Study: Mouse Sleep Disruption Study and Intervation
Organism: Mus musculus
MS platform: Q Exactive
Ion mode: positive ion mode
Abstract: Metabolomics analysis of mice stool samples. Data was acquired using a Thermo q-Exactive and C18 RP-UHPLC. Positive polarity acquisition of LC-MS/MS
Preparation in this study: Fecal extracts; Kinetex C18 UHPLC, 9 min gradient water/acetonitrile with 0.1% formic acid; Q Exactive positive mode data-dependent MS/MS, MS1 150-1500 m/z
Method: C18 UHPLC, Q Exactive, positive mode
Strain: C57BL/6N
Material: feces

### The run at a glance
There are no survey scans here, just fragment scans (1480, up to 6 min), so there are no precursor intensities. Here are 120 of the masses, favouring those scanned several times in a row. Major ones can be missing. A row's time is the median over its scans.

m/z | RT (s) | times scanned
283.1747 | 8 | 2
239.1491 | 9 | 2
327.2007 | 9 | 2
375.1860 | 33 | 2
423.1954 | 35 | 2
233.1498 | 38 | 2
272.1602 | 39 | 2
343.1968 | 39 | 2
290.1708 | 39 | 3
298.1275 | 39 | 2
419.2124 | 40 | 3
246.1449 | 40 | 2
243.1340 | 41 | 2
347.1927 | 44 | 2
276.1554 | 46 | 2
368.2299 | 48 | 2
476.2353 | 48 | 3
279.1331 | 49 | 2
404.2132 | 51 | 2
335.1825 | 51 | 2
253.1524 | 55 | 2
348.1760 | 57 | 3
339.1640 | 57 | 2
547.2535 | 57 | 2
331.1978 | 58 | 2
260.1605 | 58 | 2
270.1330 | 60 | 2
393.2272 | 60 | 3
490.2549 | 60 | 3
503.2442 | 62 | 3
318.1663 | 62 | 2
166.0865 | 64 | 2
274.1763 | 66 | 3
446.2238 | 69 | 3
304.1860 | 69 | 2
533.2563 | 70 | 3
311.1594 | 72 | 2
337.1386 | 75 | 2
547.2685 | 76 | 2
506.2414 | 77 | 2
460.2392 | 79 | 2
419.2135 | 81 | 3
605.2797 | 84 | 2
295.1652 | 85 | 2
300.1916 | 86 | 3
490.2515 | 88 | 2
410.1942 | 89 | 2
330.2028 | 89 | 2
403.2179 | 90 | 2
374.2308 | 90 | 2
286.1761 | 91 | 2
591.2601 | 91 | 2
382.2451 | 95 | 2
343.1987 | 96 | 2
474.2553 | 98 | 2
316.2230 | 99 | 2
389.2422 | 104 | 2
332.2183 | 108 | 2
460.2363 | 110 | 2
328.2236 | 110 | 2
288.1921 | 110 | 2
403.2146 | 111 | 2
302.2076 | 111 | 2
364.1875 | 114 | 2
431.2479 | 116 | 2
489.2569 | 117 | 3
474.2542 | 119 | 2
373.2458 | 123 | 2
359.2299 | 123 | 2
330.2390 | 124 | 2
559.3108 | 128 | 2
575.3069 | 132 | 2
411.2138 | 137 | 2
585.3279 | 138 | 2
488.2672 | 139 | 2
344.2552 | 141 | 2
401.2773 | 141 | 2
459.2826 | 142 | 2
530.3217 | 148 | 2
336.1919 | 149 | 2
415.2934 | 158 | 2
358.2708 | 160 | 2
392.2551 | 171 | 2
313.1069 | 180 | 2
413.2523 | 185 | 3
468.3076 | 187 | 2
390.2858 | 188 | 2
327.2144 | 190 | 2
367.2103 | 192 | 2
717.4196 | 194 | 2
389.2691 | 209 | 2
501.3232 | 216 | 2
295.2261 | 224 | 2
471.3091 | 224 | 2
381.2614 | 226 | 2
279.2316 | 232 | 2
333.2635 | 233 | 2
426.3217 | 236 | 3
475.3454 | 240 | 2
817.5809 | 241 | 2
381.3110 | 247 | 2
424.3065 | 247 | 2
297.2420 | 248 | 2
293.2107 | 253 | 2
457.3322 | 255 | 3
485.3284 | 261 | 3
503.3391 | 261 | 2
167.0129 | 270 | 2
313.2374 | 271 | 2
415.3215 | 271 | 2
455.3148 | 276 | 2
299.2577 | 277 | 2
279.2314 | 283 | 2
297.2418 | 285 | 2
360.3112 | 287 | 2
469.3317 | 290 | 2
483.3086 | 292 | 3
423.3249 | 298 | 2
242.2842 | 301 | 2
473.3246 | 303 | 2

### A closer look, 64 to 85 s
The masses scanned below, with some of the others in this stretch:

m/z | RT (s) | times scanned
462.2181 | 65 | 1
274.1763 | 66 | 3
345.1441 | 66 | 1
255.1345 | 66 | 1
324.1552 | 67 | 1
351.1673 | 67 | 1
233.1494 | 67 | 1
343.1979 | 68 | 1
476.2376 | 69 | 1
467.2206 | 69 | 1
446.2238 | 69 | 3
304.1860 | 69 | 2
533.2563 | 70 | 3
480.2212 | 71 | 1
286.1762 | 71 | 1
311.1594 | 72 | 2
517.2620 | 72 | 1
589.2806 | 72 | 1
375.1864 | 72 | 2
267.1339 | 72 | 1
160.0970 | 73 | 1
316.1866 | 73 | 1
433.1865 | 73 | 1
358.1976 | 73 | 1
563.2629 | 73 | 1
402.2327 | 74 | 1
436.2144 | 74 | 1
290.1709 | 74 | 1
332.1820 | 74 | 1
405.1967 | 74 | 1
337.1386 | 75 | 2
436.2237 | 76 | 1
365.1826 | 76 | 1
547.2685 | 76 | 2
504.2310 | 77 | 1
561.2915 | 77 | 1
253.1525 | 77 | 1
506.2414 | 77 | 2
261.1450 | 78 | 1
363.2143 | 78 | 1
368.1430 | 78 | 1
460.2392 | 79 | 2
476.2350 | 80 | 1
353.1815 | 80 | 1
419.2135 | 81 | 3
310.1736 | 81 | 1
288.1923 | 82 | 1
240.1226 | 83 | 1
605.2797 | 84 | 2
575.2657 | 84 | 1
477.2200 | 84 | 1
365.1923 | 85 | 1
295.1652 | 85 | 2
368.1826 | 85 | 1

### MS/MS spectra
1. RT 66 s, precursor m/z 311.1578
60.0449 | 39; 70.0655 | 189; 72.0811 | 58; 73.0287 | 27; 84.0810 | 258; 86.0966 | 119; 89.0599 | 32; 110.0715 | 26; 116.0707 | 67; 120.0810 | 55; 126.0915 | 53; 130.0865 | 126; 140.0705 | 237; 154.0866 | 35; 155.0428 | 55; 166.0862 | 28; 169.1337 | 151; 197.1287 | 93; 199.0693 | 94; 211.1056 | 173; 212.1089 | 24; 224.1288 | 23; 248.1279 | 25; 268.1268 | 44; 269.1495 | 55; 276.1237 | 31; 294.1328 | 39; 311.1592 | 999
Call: Best ion formula, uncertain: C15H23N2O5+. Estimated probability 0.74.
Fragment ions: 60.0449: C2H6NO+; 70.0655: C4H8N+; 72.0811: C4H10N+; 73.0287: C3H5O2+; 84.0810: C5H10N+; 86.0966: C5H12N+; 89.0599: C4H9O2+; 116.0707: C5H10NO2+; 126.0915: C7H12NO+; 130.0865: C6H12NO2+; 140.0705: C7H10NO2+; 154.0866: C8H12NO2+; 166.0862: C9H12NO2+; 169.1337: C9H17N2O+; 197.1287: C10H17N2O2+; 224.1288: C12H18NO3+; 248.1279: C14H18NO3+; 269.1495: C13H21N2O4+; 276.1237: C15H18NO4+; 294.1328: C15H20NO5+; 311.1592: precursor

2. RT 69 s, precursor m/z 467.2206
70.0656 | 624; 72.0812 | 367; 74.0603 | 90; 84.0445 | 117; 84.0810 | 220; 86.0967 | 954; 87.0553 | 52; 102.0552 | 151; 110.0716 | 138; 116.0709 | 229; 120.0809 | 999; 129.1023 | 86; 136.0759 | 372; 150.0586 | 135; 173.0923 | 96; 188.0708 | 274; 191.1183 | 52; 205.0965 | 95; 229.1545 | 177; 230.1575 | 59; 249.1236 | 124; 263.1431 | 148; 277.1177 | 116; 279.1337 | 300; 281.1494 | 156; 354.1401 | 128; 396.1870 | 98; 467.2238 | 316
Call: Tentative formulas, best first: C23H35N2O6S+ 0.41. Low-mass fragments fit 116.0709 C5H10NO2+, 102.0552 C4H8NO2+, 87.0553 C3H7N2O+, 86.0967 C5H12N+, 84.0810 C5H10N+, 84.0445 C4H6NO+, 74.0603 C3H8NO+, 72.0812 C4H10N+, 70.0656 C4H8N+. Commonly read as 86.0967 (leucine or isoleucine immonium), 84.0810 (lysine or pipecolate immonium), 70.0656 (proline immonium), though other structures fit.

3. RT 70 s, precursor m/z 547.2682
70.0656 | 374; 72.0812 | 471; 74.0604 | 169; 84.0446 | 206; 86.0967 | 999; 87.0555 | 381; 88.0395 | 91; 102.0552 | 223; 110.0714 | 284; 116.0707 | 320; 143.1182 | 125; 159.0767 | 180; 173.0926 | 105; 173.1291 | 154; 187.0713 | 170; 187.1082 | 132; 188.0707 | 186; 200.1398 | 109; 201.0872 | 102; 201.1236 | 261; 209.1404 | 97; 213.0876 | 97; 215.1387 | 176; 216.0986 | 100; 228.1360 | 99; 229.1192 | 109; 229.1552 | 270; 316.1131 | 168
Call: Low-mass fragments fit 116.0707 C5H10NO2+, 102.0552 C4H8NO2+, 88.0395 C3H6NO2+, 87.0555 C3H7N2O+, 86.0967 C5H12N+, 84.0446 C4H6NO+, 74.0604 C3H8NO+, 72.0812 C4H10N+, 70.0656 C4H8N+. Commonly read as 86.0967 (leucine or isoleucine immonium), 84.0446 (glutamate or glutamine fragment), 70.0656 (proline immonium), though other structures fit.

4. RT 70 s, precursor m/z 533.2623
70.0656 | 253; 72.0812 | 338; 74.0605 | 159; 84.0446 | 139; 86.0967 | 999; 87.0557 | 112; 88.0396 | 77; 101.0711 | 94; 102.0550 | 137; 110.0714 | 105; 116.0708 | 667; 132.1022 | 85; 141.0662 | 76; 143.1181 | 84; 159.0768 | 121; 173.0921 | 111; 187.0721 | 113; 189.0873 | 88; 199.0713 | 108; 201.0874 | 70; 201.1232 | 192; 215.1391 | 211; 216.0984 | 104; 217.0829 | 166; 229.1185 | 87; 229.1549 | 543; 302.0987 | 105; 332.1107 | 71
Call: Low-mass fragments fit 116.0708 C5H10NO2+, 102.0550 C4H8NO2+, 101.0711 C4H9N2O+, 88.0396 C3H6NO2+, 87.0557 C3H7N2O+, 86.0967 C5H12N+, 84.0446 C4H6NO+, 74.0605 C3H8NO+, 72.0812 C4H10N+, 70.0656 C4H8N+. Commonly read as 86.0967 (leucine or isoleucine immonium), 70.0656 (proline immonium), though other structures fit.

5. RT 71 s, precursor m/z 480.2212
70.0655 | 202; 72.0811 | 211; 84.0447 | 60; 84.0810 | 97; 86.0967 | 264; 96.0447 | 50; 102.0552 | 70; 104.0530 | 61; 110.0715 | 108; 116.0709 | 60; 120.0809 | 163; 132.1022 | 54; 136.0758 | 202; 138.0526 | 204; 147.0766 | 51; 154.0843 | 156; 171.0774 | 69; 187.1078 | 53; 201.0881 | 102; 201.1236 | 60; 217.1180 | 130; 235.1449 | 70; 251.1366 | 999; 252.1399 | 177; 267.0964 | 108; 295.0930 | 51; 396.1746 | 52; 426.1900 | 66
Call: Low-mass fragments fit 116.0709 C5H10NO2+, 102.0552 C4H8NO2+, 86.0967 C5H12N+, 84.0810 C5H10N+, 84.0447 C4H6NO+, 72.0811 C4H10N+, 70.0655 C4H8N+. Commonly read as 86.0967 (leucine or isoleucine immonium), 70.0655 (proline immonium), though other structures fit.

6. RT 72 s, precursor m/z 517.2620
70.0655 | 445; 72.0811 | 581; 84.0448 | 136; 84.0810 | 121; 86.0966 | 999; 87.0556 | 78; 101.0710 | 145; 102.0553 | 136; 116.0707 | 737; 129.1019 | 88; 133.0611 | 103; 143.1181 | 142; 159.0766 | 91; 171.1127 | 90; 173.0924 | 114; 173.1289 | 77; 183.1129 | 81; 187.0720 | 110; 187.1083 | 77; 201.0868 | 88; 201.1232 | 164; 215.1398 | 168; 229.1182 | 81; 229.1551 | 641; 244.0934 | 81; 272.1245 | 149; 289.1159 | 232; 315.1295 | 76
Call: Best ion formula, uncertain: C21H37N6O9+. The call may need more than this one scan. Estimated probability 0.65.
Fragment ions: 70.0655: C4H8N+; 72.0811: C4H10N+; 84.0448: C4H6NO+; 84.0810: C5H10N+; 86.0966: C5H12N+; 87.0556: C3H7N2O+; 101.0710: C4H9N2O+; 102.0553: C4H8NO2+; 116.0707: C5H10NO2+; 129.1019: C6H13N2O+; 133.0611: C4H9N2O3+; 143.1181: C7H15N2O+; 159.0766: C6H11N2O3+; 171.1127: C8H15N2O2+; 173.0924: C7H13N2O3+; 173.1289: C8H17N2O2+; 183.1129: C9H15N2O2+; 187.1083: C8H15N2O3+; 201.0868: C8H13N2O4+; 201.1232: C9H17N2O3+; 215.1398: C10H19N2O3+; 229.1551: C11H21N2O3+; 244.0934: C9H14N3O5+; 272.1245: C11H18N3O5+; 315.1295: C12H19N4O6+

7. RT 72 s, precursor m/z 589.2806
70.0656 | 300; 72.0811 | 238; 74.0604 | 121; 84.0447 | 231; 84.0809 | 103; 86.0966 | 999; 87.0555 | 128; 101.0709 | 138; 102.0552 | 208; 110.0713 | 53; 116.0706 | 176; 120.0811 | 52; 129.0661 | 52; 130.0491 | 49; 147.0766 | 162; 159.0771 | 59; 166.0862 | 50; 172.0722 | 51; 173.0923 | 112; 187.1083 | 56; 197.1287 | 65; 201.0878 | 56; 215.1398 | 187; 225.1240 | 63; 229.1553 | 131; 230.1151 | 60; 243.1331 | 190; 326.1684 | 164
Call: Low-mass fragments fit 116.0706 C5H10NO2+, 102.0552 C4H8NO2+, 101.0709 C4H9N2O+, 87.0555 C3H7N2O+, 86.0966 C5H12N+, 84.0809 C5H10N+, 84.0447 C4H6NO+, 74.0604 C3H8NO+, 72.0811 C4H10N+, 70.0656 C4H8N+. Commonly read as 86.0966 (leucine or isoleucine immonium), 84.0447 (glutamate or glutamine fragment), 70.0656 (proline immonium), though other structures fit.

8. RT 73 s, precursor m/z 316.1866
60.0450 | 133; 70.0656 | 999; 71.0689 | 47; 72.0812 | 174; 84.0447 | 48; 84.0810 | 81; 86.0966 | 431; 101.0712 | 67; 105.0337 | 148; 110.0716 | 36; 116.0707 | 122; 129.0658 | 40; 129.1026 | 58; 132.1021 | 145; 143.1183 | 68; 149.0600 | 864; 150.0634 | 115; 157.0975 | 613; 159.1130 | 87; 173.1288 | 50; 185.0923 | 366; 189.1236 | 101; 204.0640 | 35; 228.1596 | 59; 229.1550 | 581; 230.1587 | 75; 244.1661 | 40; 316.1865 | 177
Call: [M+H]+ of C14H25N3O5; a weak lead is Ser-Pro-Ile, CCC(C)C(NC(=O)C1CCCN1C(=O)C(N)CO)C(=O)O or something close to it. Estimated probability 0.51.
Possible structures for C14H25N3O5 [M+H]+ (probability): Ser-Pro-Ile, CCC(C)C(NC(=O)C1CCCN1C(=O)C(N)CO)C(=O)O, p=14%; other, p=86%
Fragment ions: 60.0450: C2H6NO+; 70.0656: C4H8N+; 72.0812: C4H10N+; 84.0447: C4H6NO+; 84.0810: C5H10N+; 86.0966: C5H12N+; 101.0712: C4H9N2O+; 105.0337: C7H5O+; 116.0707: C5H10NO2+; 129.0658: C5H9N2O2+; 129.1026: C6H13N2O+; 132.1021: C6H14NO2+; 143.1183: C7H15N2O+; 149.0600: C9H9O2+; 157.0975: C7H13N2O2+; 159.1130: C7H15N2O2+; 173.1288: C8H17N2O2+; 185.0923: C8H13N2O3+; 189.1236: C8H17N2O3+; 228.1596: C12H22NO3+; 229.1550: C11H21N2O3+; 244.1661: C11H22N3O3+; 316.1865: precursor

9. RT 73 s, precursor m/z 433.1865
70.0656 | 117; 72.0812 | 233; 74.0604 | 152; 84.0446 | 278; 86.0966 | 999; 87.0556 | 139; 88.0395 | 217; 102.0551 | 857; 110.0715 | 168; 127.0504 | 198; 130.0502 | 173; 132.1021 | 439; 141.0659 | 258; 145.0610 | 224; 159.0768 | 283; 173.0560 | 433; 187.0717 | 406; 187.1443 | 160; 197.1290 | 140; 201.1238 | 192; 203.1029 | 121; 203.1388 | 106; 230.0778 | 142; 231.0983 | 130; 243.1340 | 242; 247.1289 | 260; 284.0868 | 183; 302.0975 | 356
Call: Low-mass fragments fit 130.0502 C5H8NO3+, 102.0551 C4H8NO2+, 88.0395 C3H6NO2+, 87.0556 C3H7N2O+, 86.0966 C5H12N+, 84.0446 C4H6NO+, 74.0604 C3H8NO+, 72.0812 C4H10N+, 70.0656 C4H8N+. Commonly read as 86.0966 (leucine or isoleucine immonium), 84.0446 (glutamate or glutamine fragment), though other structures fit.

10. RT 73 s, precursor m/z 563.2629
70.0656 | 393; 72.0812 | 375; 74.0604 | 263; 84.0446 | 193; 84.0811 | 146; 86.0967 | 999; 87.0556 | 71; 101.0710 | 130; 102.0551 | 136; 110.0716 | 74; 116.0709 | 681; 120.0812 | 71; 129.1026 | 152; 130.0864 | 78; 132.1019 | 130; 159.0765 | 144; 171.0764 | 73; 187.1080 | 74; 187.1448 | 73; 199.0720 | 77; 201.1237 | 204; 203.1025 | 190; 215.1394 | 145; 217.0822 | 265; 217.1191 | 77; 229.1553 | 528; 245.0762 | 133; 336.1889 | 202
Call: Low-mass fragments fit 116.0709 C5H10NO2+, 102.0551 C4H8NO2+, 101.0710 C4H9N2O+, 87.0556 C3H7N2O+, 86.0967 C5H12N+, 84.0811 C5H10N+, 84.0446 C4H6NO+, 74.0604 C3H8NO+, 72.0812 C4H10N+, 70.0656 C4H8N+. Commonly read as 86.0967 (leucine or isoleucine immonium), 84.0446 (glutamate or glutamine fragment), 70.0656 (proline immonium), though other structures fit.

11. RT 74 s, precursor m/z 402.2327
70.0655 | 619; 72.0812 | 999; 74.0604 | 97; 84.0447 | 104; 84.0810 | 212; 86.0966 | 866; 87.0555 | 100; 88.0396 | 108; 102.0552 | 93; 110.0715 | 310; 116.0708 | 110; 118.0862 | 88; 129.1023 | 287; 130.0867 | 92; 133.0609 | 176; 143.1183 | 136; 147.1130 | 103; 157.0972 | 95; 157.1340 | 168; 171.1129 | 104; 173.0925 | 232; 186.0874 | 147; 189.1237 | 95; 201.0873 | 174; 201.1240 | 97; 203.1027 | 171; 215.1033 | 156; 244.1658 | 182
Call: Low-mass fragments fit 118.0862 C5H12NO2+, 116.0708 C5H10NO2+, 102.0552 C4H8NO2+, 88.0396 C3H6NO2+, 87.0555 C3H7N2O+, 86.0966 C5H12N+, 84.0810 C5H10N+, 84.0447 C4H6NO+, 74.0604 C3H8NO+, 72.0812 C4H10N+, 70.0655 C4H8N+. Commonly read as 86.0966 (leucine or isoleucine immonium), 84.0810 (lysine or pipecolate immonium), 70.0655 (proline immonium), though other structures fit.

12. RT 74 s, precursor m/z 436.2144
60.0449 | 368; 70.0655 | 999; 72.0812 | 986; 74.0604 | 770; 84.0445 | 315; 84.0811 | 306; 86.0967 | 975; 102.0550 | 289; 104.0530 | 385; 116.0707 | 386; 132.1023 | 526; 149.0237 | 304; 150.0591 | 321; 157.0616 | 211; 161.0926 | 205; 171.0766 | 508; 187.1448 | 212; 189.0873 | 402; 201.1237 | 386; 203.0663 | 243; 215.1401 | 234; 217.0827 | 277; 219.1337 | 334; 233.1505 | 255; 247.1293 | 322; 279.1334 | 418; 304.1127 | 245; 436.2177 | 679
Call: Low-mass fragments fit 116.0707 C5H10NO2+, 102.0550 C4H8NO2+, 86.0967 C5H12N+, 84.0811 C5H10N+, 84.0445 C4H6NO+, 74.0604 C3H8NO+, 72.0812 C4H10N+, 70.0655 C4H8N+, 60.0449 C2H6NO+. Commonly read as 86.0967 (leucine or isoleucine immonium), 84.0811 (lysine or pipecolate immonium), 84.0445 (glutamate or glutamine fragment), though other structures fit.

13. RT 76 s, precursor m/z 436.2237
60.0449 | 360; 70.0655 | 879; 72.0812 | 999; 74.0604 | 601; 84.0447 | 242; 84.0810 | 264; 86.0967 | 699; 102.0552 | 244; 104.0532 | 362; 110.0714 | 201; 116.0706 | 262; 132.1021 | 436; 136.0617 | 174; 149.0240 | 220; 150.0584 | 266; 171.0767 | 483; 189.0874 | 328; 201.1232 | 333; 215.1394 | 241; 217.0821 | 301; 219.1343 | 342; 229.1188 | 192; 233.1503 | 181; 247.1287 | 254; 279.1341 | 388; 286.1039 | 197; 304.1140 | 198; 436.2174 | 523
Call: Low-mass fragments fit 116.0706 C5H10NO2+, 102.0552 C4H8NO2+, 86.0967 C5H12N+, 84.0810 C5H10N+, 84.0447 C4H6NO+, 74.0604 C3H8NO+, 72.0812 C4H10N+, 70.0655 C4H8N+, 60.0449 C2H6NO+. Commonly read as 86.0967 (leucine or isoleucine immonium), 84.0810 (lysine or pipecolate immonium), 84.0447 (glutamate or glutamine fragment), though other structures fit.

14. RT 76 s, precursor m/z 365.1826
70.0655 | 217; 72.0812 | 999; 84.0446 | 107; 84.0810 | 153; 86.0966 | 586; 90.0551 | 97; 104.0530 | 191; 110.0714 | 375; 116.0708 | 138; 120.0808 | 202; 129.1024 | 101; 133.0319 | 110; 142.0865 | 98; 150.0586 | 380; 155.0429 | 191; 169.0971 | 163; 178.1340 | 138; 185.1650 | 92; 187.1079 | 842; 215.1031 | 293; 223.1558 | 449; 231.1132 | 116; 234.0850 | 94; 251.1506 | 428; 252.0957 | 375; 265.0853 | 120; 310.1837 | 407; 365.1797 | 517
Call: Low-mass fragments fit 116.0708 C5H10NO2+, 90.0551 C3H8NO2+, 86.0966 C5H12N+, 84.0810 C5H10N+, 84.0446 C4H6NO+, 72.0812 C4H10N+, 70.0655 C4H8N+. Commonly read as 86.0966 (leucine or isoleucine immonium), 84.0810 (lysine or pipecolate immonium), 70.0655 (proline immonium), though other structures fit.

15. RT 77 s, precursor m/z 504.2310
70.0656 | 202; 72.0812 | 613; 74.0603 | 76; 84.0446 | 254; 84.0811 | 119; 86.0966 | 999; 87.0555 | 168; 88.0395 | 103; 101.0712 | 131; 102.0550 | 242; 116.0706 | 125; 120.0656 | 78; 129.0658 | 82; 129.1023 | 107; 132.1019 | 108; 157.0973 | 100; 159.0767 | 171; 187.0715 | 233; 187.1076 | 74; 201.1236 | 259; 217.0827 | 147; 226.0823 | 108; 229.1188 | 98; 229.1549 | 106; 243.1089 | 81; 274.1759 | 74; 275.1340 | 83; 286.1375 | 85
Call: Best ion formula, uncertain: C20H34N5O10+. A better scan would help confirm this. Estimated probability 0.56.
Fragment ions: 70.0656: C4H8N+; 72.0812: C4H10N+; 74.0603: C3H8NO+; 84.0446: C4H6NO+; 84.0811: C5H10N+; 86.0966: C5H12N+; 87.0555: C3H7N2O+; 88.0395: C3H6NO2+; 101.0712: C4H9N2O+; 102.0550: C4H8NO2+; 116.0706: C5H10NO2+; 129.0658: C5H9N2O2+; 129.1023: C6H13N2O+; 132.1019: C6H14NO2+; 157.0973: C7H13N2O2+; 159.0767: C6H11N2O3+; 187.0715: C7H11N2O4+; 187.1076: C8H15N2O3+; 201.1236: C9H17N2O3+; 217.0827: C8H13N2O5+; 226.0823: C9H12N3O4+; 229.1188: C10H17N2O4+; 229.1549: C11H21N2O3+; 274.1759: C12H24N3O4+; 275.1340: C10H19N4O5+

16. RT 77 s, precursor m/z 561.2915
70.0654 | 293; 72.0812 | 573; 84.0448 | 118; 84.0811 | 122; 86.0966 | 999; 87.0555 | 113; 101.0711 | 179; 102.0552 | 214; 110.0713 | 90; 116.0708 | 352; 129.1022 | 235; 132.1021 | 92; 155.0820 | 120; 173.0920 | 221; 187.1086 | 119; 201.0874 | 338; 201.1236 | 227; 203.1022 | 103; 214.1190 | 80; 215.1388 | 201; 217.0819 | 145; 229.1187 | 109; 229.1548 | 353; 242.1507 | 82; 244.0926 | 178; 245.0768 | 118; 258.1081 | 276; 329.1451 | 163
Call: Low-mass fragments fit 116.0708 C5H10NO2+, 102.0552 C4H8NO2+, 101.0711 C4H9N2O+, 87.0555 C3H7N2O+, 86.0966 C5H12N+, 84.0811 C5H10N+, 84.0448 C4H6NO+, 72.0812 C4H10N+, 70.0654 C4H8N+. Commonly read as 86.0966 (leucine or isoleucine immonium), 70.0654 (proline immonium), though other structures fit.

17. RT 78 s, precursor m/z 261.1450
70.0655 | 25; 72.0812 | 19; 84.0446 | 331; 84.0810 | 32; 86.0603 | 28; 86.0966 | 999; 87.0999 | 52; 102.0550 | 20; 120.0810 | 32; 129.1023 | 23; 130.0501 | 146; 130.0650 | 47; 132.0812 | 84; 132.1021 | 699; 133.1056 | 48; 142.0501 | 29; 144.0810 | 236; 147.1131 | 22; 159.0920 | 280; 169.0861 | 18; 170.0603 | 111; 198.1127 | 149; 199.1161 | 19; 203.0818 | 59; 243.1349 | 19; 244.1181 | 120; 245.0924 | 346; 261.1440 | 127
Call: [M+H]+ of C11H20N2O5; a weak lead is gamma-Glutamylleucine, CC(C)CC(NC(=O)CCC(N)C(=O)O)C(=O)O or something close to it. Estimated probability 0.52. Class: Carboxylic acids and derivatives.
Fragment ions: 84.0446: C4H6NO+; 86.0966: C5H12N+; 130.0501: C5H8NO3+; 130.0650: C9H8N+; 132.0812: C9H10N+; 132.1021: C6H14NO2+; 144.0810: C10H10N+; 159.0920: C10H11N2+; 198.1127: C10H16NO3+; 244.1181: C11H18NO5+; 261.1440: precursor

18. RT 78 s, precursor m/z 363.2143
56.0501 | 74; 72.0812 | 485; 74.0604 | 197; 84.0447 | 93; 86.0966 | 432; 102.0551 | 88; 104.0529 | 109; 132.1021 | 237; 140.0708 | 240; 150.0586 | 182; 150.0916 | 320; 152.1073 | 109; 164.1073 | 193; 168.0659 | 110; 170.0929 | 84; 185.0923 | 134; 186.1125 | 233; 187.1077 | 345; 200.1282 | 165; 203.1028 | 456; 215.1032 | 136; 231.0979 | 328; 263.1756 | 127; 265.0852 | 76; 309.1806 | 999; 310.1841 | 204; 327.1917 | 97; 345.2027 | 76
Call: Ion C16H31N2O7+, likely [M+H]+ of C16H30N2O7; structure open. Estimated probability 0.77.
Fragment ions: 56.0501: C3H6N+; 72.0812: C4H10N+; 74.0604: C3H8NO+; 84.0447: C4H6NO+; 86.0966: C5H12N+; 102.0551: C4H8NO2+; 132.1021: C6H14NO2+; 140.0708: C7H10NO2+; 150.0916: C9H12NO+; 152.1073: C9H14NO+; 164.1073: C10H14NO+; 168.0659: C8H10NO3+; 185.0923: C8H13N2O3+; 186.1125: C9H16NO3+; 187.1077: C8H15N2O3+; 200.1282: C10H18NO3+; 203.1028: C8H15N2O4+; 215.1032: C9H15N2O4+; 231.0979: C9H15N2O5+; 263.1756: C15H23N2O2+; 309.1806: C16H25N2O4+; 327.1917: C16H27N2O5+; 345.2027: C16H29N2O6+

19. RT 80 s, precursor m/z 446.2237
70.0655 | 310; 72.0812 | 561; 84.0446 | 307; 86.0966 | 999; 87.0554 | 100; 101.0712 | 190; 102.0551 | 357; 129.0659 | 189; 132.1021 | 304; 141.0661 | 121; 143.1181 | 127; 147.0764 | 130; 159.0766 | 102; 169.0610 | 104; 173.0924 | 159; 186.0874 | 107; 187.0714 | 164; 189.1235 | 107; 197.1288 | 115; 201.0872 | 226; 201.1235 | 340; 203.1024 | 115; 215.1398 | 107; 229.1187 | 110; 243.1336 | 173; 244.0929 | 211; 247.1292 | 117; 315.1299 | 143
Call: Best ion formula, uncertain: C18H32N5O8+. This ion alone may not settle the call. Estimated probability 0.51.
Fragment ions: 70.0655: C4H8N+; 72.0812: C4H10N+; 84.0446: C4H6NO+; 86.0966: C5H12N+; 87.0554: C3H7N2O+; 101.0712: C4H9N2O+; 102.0551: C4H8NO2+; 129.0659: C5H9N2O2+; 132.1021: C6H14NO2+; 141.0661: C6H9N2O2+; 143.1181: C7H15N2O+; 147.0764: C5H11N2O3+; 159.0766: C6H11N2O3+; 169.0610: C7H9N2O3+; 173.0924: C7H13N2O3+; 186.0874: C7H12N3O3+; 187.0714: C7H11N2O4+; 189.1235: C8H17N2O3+; 197.1288: C10H17N2O2+; 201.0872: C8H13N2O4+; 201.1235: C9H17N2O3+; 203.1024: C8H15N2O4+; 215.1398: C10H19N2O3+; 229.1187: C10H17N2O4+; 243.1336: C11H19N2O4+; 244.0929: C9H14N3O5+; 247.1292: C10H19N2O5+; 315.1299: C12H19N4O6+

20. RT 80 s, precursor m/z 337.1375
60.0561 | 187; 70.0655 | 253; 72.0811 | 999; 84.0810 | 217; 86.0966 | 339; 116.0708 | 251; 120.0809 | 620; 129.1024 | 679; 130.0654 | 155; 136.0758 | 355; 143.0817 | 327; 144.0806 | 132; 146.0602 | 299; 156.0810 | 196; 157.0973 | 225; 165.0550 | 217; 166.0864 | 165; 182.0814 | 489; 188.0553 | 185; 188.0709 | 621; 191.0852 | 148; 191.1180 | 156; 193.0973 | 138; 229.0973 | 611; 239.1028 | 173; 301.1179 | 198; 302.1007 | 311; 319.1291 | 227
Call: Tentative formulas, best first: C16H21N2O6+ 0.22. Mass differences fit H2O to 319.1291, H2O + NH3 to 302.1007, 2 H2O to 301.1179. Low-mass fragments fit 156.0810 C11H10N+, 144.0806 C10H10N+, 130.0654 C9H8N+, 116.0708 C5H10NO2+, 86.0966 C5H12N+, 84.0810 C5H10N+, 72.0811 C4H10N+, 70.0655 C4H8N+. Commonly read as 130.0654 (indole methylene), 86.0966 (leucine or isoleucine immonium), 84.0810 (lysine or pipecolate immonium), though other structures fit.

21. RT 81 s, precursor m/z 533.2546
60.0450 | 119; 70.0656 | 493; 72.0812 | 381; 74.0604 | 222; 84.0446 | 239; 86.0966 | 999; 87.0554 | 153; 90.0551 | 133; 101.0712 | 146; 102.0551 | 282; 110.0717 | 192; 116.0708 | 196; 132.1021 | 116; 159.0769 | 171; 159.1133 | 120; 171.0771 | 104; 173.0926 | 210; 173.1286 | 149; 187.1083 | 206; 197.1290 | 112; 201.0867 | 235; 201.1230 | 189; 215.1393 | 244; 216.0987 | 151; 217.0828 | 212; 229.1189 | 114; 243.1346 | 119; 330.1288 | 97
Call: Tentative formulas, best first: C20H41N2O14+ 0.17. Low-mass fragments fit 116.0708 C5H10NO2+, 102.0551 C4H8NO2+, 101.0712 C4H9N2O+, 90.0551 C3H8NO2+, 87.0554 C3H7N2O+, 86.0966 C5H12N+, 84.0446 C4H6NO+, 74.0604 C3H8NO+, 72.0812 C4H10N+, 70.0656 C4H8N+, 60.0450 C2H6NO+. Commonly read as 86.0966 (leucine or isoleucine immonium), 84.0446 (glutamate or glutamine fragment), 70.0656 (proline immonium), though other structures fit.

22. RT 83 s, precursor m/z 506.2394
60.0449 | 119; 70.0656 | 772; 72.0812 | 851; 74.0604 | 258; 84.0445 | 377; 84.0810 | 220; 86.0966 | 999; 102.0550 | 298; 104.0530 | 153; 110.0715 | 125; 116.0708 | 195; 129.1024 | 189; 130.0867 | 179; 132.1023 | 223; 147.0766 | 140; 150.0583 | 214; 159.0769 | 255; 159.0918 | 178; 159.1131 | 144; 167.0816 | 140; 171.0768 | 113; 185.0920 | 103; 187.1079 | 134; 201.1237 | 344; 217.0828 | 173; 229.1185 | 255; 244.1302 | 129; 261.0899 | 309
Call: Low-mass fragments fit 116.0708 C5H10NO2+, 102.0550 C4H8NO2+, 86.0966 C5H12N+, 84.0810 C5H10N+, 84.0445 C4H6NO+, 74.0604 C3H8NO+, 72.0812 C4H10N+, 70.0656 C4H8N+, 60.0449 C2H6NO+. Commonly read as 86.0966 (leucine or isoleucine immonium), 84.0810 (lysine or pipecolate immonium), 84.0445 (glutamate or glutamine fragment), though other structures fit.

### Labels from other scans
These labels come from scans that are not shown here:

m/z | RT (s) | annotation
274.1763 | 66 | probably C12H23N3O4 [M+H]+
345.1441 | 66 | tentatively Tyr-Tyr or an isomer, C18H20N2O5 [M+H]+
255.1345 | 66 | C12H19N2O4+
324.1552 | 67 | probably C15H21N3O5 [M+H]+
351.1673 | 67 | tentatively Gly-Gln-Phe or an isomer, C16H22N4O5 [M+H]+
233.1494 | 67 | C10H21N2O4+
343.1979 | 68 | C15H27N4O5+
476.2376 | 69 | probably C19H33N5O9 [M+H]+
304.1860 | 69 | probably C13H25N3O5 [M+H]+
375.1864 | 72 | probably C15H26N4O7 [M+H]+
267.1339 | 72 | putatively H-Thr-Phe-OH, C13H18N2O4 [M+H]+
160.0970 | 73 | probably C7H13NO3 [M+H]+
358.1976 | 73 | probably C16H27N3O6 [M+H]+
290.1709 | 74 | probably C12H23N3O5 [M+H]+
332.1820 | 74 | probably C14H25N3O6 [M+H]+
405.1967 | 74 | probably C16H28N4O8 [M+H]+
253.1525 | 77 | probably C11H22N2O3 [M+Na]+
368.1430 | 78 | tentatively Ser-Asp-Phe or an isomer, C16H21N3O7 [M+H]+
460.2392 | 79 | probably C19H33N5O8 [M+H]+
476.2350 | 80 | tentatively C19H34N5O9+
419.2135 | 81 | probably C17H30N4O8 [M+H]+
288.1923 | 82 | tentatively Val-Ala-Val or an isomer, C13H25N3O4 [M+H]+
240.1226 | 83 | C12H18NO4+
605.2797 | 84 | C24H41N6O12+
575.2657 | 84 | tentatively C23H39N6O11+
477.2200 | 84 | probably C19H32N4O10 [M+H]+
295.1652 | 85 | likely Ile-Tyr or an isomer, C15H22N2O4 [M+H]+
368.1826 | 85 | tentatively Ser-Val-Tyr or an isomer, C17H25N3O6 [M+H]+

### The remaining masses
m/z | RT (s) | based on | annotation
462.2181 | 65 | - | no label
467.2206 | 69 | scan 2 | no label
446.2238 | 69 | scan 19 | tentatively C18H32N5O8+
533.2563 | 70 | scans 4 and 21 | no label
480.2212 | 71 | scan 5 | no label
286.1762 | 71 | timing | probably [M+H-H2O]+ of the molecule that gives 304.1860 (C13H25N3O5)
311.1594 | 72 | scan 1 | tentatively C15H23N2O5+
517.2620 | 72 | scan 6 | tentatively C21H37N6O9+
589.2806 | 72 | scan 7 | no label
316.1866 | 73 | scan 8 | tentatively Ser-Pro-Ile or an isomer, C14H25N3O5 [M+H]+
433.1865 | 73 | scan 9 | no label
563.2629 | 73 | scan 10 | no label
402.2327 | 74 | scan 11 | no label
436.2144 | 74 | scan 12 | no label
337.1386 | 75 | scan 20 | no label
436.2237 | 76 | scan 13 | no label
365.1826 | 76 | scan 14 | no label
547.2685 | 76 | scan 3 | no label
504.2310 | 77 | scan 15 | tentatively C20H34N5O10+
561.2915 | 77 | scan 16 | no label
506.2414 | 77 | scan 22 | no label
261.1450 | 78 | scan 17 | tentatively gamma-Glutamylleucine or an isomer, C11H20N2O5 [M+H]+
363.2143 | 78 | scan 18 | probably C16H30N2O7 [M+H]+
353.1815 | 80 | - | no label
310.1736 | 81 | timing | probably [M+Na]+ of the molecule that gives 288.1923 (tentatively Val-Ala-Val or an isomer)
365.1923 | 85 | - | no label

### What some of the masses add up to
- At 69 s, 2 masses probably come from one molecule, C13H25N3O5: 304.1860 [M+H]+ and 286.1762 [M+H-H2O]+.
- At 82 s, 2 masses probably come from one molecule, tentatively Val-Ala-Val or an isomer (C13H25N3O4): 288.1923 [M+H]+ and 310.1736 [M+Na]+.